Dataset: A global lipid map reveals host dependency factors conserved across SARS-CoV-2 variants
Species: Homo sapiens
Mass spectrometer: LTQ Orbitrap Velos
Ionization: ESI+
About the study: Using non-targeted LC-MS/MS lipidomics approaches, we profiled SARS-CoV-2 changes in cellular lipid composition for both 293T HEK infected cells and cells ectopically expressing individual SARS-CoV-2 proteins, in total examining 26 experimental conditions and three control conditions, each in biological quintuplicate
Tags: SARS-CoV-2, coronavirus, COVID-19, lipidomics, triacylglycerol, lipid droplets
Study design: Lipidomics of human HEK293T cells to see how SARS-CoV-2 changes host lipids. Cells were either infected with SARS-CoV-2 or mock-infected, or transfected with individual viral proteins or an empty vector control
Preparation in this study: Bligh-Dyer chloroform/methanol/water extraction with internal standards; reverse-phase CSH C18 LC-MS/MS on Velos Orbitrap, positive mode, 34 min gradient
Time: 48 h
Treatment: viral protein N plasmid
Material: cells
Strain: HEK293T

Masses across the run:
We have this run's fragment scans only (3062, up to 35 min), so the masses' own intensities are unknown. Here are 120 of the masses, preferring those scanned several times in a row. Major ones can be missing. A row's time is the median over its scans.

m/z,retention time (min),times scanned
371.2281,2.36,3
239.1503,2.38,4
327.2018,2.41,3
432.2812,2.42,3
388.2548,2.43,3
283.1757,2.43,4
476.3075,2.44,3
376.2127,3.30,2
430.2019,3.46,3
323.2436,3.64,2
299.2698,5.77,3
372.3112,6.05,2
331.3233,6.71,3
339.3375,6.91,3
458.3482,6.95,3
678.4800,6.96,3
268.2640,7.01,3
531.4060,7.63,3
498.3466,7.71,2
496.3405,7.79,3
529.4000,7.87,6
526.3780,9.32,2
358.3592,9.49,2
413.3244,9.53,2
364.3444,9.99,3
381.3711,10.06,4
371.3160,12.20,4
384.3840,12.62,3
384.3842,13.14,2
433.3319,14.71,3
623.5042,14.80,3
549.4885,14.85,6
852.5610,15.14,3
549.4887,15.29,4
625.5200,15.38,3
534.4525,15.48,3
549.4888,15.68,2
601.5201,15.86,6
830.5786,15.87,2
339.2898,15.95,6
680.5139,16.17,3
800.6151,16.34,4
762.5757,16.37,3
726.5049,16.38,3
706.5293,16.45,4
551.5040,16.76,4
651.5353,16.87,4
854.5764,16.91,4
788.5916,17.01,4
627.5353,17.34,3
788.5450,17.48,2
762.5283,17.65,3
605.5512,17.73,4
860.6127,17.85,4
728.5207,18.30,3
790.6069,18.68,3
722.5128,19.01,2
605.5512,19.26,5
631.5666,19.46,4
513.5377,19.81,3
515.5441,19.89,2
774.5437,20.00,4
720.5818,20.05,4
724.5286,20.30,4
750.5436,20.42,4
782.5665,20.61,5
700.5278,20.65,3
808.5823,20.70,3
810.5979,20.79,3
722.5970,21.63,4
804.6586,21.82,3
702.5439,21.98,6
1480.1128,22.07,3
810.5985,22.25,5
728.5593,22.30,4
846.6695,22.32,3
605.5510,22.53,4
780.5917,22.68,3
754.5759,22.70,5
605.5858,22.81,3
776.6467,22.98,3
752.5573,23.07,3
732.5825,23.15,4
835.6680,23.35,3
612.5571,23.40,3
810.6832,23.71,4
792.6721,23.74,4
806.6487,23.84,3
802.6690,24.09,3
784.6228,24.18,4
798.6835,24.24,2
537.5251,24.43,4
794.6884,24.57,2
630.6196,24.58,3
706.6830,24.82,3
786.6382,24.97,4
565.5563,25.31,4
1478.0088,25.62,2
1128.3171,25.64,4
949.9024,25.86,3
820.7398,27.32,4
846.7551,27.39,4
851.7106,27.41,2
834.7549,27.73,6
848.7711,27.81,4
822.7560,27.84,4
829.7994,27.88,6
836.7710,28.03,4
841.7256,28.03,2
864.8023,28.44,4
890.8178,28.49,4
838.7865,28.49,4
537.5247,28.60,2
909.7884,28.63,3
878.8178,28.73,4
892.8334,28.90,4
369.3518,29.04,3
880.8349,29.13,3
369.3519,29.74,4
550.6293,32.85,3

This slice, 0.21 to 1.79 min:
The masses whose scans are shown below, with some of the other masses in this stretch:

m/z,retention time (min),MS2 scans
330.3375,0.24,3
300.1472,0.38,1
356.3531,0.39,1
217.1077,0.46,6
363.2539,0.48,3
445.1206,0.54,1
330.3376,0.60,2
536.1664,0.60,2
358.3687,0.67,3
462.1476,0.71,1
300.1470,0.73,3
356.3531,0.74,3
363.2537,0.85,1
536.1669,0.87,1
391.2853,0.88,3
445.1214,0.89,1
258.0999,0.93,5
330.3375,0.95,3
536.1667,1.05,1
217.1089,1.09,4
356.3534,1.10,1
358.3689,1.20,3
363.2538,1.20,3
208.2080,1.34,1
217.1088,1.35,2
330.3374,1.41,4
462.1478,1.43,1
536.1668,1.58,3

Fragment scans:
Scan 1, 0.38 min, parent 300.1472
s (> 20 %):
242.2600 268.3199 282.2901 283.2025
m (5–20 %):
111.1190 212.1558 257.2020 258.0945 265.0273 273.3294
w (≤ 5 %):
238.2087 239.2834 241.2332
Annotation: Best ion formula, uncertain: C14H23ClN3O2+. A better scan would help confirm this. Some main peaks are unassigned, so the spectrum may be mixed.

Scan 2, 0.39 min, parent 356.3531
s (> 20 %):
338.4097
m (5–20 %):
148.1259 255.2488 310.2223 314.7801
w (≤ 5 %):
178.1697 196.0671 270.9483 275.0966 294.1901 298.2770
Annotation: Best ion formula, uncertain: C22H46NO2+. Some main peaks are unassigned, so the spectrum may be mixed.

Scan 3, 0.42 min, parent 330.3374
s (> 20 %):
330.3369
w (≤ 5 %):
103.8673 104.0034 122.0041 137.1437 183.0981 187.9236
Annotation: Best ion formula, uncertain: C20H44NO2+.

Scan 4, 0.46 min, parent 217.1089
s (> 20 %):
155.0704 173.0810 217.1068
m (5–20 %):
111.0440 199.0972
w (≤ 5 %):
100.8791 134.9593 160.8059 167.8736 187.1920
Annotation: Precursor loses H2O to 199.0972. Fragments with one fitting formula: 173.0810 C8H13O4+, 155.0704 C8H11O3+, 111.0440 C6H7O2+. No formula scored well. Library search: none.

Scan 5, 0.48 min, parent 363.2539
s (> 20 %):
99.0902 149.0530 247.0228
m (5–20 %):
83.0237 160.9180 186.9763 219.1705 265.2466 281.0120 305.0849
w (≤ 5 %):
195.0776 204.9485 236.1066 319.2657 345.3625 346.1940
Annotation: Best ion formula, uncertain: C22H35O4+. A better scan would help confirm this. Some main peaks are unassigned, so the spectrum may be mixed.

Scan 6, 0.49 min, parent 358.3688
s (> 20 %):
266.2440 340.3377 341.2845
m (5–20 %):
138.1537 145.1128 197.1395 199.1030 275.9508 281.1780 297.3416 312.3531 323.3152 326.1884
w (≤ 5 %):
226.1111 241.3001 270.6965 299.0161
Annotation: Best ion formula, uncertain: C22H48NO2+. Some main peaks are unassigned, so the spectrum may be mixed.

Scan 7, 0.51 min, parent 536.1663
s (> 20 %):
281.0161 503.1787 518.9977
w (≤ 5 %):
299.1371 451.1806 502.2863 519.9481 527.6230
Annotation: Reads as siloxane background ion. A better scan would help confirm this.

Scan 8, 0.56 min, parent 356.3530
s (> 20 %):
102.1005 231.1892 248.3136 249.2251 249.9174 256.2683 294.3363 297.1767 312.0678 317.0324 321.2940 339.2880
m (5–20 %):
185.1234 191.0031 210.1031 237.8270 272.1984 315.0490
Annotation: Best ion formula, uncertain: C22H46NO2+. Some main peaks are unassigned, so the spectrum may be mixed.

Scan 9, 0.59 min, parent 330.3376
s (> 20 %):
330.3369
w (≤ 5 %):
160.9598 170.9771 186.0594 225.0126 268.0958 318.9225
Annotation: Composition C20H44NO2+; not identified further. A better scan would help confirm this.

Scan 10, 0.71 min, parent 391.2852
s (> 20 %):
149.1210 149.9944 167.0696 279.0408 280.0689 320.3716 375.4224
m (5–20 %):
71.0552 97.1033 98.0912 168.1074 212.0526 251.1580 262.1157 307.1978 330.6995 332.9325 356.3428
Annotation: Best ion formula, uncertain: C24H39O4+. A better scan would help confirm this. Some main peaks are unassigned, so the spectrum may be mixed.

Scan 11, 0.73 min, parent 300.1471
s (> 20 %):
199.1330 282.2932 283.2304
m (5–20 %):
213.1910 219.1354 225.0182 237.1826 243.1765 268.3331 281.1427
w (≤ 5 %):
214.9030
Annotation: Best ion formula, uncertain: C14H23ClN3O2+. A better scan would help confirm this. Some main peaks are unassigned, so the spectrum may be mixed.

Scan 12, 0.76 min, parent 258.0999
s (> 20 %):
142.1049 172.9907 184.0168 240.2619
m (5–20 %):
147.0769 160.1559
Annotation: No formula scored well. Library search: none.

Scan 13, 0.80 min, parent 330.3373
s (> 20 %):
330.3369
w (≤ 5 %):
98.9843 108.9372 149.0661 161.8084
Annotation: Best ion formula, uncertain: C20H44NO2+.

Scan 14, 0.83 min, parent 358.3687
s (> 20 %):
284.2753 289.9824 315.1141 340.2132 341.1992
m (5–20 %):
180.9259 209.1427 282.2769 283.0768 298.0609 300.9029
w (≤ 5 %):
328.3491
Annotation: Best ion formula, uncertain: C22H48NO2+. Some main peaks are unassigned, so the spectrum may be mixed.

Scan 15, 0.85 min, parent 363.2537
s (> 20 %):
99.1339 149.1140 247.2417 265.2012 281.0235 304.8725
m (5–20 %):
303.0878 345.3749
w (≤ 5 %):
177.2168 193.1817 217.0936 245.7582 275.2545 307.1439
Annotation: Best ion formula, uncertain: C22H35O4+. Some main peaks are unassigned, so the spectrum may be mixed.

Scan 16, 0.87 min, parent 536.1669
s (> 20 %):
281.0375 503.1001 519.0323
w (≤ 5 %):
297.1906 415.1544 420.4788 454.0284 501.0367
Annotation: Reads as siloxane background ion. A better scan would help confirm this.

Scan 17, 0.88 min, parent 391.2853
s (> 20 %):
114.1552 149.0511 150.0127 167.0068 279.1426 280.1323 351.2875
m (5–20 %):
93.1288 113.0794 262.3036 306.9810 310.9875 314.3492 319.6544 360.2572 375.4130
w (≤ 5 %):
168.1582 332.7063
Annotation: Best ion formula, uncertain: C24H39O4+. A better scan would help confirm this. Some main peaks are unassigned, so the spectrum may be mixed.

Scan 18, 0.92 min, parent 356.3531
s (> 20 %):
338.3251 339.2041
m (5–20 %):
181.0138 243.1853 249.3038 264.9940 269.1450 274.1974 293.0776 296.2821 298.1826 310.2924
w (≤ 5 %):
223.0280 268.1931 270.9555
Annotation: Best ion formula, uncertain: C22H46NO2+. Some main peaks are unassigned, so the spectrum may be mixed.

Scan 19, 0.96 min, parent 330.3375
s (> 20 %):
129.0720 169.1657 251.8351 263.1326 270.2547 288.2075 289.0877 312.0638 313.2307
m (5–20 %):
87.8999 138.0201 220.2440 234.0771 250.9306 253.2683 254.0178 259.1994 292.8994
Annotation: Best ion formula, uncertain: C20H44NO2+. Some main peaks are unassigned, so the spectrum may be mixed.

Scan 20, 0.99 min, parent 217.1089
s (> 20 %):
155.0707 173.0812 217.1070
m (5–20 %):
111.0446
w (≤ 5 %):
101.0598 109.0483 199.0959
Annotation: Fragments with one fitting formula: 173.0812 C8H13O4+, 155.0707 C8H11O3+, 111.0446 C6H7O2+, 101.0598 C5H9O2+. No formula scored well. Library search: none.

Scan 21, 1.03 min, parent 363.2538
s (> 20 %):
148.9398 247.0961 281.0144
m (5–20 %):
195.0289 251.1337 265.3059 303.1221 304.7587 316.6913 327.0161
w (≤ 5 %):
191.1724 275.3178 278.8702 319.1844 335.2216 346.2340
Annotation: Best ion formula, uncertain: C22H35O4+. A better scan would help confirm this. Some main peaks are unassigned, so the spectrum may be mixed.

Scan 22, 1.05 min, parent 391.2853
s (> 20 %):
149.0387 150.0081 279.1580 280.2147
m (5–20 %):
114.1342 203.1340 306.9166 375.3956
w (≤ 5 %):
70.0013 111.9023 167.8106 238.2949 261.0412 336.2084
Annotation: Best ion formula, uncertain: C24H39O4+. A better scan would help confirm this. Some main peaks are unassigned, so the spectrum may be mixed.

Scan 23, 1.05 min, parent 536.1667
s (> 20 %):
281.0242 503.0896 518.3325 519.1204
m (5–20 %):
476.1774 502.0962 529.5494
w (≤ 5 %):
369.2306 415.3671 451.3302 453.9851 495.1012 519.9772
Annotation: Reads as siloxane background ion. A better scan would help confirm this.

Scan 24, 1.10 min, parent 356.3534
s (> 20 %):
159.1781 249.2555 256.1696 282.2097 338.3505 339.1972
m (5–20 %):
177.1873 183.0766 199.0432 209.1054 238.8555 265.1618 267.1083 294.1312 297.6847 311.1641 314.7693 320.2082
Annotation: Best ion formula, uncertain: C22H46NO2+. A better scan would help confirm this. Some main peaks are unassigned, so the spectrum may be mixed.

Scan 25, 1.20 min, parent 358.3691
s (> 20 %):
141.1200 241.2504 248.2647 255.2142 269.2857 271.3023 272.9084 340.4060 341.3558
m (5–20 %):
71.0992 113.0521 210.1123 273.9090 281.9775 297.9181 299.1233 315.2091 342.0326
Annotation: Best ion formula, uncertain: C22H48NO2+. A better scan would help confirm this. Some main peaks are unassigned, so the spectrum may be mixed.

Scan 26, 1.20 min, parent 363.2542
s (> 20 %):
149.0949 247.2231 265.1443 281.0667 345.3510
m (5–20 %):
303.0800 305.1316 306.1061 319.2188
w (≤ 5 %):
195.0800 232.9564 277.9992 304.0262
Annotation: Best ion formula, uncertain: C22H35O4+. A better scan would help confirm this. Some main peaks are unassigned, so the spectrum may be mixed.

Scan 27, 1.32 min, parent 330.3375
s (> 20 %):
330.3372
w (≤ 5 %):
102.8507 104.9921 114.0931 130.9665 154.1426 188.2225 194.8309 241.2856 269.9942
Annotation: Best ion formula, uncertain: C20H44NO2+. A better scan would help confirm this.

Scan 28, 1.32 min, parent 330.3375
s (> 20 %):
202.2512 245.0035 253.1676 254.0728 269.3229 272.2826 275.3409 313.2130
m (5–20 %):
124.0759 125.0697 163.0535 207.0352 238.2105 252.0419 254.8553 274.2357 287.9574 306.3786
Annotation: Composition C20H44NO2+; not identified further. A better scan would help confirm this. Some main peaks are unassigned, so the spectrum may be mixed.

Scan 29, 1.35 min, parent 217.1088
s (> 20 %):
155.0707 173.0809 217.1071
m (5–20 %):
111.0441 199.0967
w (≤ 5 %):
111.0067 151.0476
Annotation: Fragments with one fitting formula: 155.0707 C8H11O3+, 111.0441 C6H7O2+. No formula scored well. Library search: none.

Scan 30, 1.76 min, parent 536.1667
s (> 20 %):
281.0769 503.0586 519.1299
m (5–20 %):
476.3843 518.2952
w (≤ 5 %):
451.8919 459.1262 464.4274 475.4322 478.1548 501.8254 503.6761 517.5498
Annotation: Reads as siloxane background ion. A better scan would help confirm this.

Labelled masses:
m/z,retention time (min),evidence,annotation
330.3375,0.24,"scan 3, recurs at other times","tentatively C20H44NO2+ (perhaps background, or a peak's tail)"
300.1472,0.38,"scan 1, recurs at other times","tentatively C14H23ClN3O2+ (the spectrum may be mixed) (perhaps background, or a peak's tail)"
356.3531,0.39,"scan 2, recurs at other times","tentatively C22H46NO2+ (the spectrum may be mixed) (perhaps background, or a peak's tail)"
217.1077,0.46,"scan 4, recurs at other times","unknown (perhaps background, or a peak's tail)"
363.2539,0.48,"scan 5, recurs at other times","tentatively C22H35O4+ (the spectrum may be mixed) (perhaps background, or a peak's tail)"
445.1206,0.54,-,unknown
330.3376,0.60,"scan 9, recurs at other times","probably C20H44NO2+ (perhaps background, or a peak's tail)"
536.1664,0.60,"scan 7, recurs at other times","probably a siloxane background ion (perhaps background, or a peak's tail)"
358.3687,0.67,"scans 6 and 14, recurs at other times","tentatively C22H48NO2+ (the spectrum may be mixed) (perhaps background, or a peak's tail)"
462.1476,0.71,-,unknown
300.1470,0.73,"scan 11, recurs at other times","tentatively C14H23ClN3O2+ (the spectrum may be mixed) (perhaps background, or a peak's tail)"
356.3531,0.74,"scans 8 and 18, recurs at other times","tentatively C22H46NO2+ (the spectrum may be mixed) (perhaps background, or a peak's tail)"
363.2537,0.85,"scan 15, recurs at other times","tentatively C22H35O4+ (the spectrum may be mixed) (perhaps background, or a peak's tail)"
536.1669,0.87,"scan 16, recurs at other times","probably a siloxane background ion (perhaps background, or a peak's tail)"
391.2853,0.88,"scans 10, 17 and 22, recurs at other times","tentatively C24H39O4+ (the spectrum may be mixed) (perhaps background, or a peak's tail)"
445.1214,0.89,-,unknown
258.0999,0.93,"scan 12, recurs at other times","unknown (perhaps background, or a peak's tail)"
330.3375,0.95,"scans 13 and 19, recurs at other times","tentatively C20H44NO2+ (perhaps background, or a peak's tail)"
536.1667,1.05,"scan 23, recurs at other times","probably a siloxane background ion (perhaps background, or a peak's tail)"
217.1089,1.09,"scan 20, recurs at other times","unknown (perhaps background, or a peak's tail)"
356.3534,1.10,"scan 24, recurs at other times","tentatively C22H46NO2+ (the spectrum may be mixed) (perhaps background, or a peak's tail)"
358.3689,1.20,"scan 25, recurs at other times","tentatively C22H48NO2+ (the spectrum may be mixed) (perhaps background, or a peak's tail)"
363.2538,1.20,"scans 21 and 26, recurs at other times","tentatively C22H35O4+ (the spectrum may be mixed) (perhaps background, or a peak's tail)"
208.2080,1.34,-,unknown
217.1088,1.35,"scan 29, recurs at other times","unknown (perhaps background, or a peak's tail)"
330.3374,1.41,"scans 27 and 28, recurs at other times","tentatively C20H44NO2+ (perhaps background, or a peak's tail)"
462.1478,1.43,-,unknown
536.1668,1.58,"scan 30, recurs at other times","probably a siloxane background ion (perhaps background, or a peak's tail)"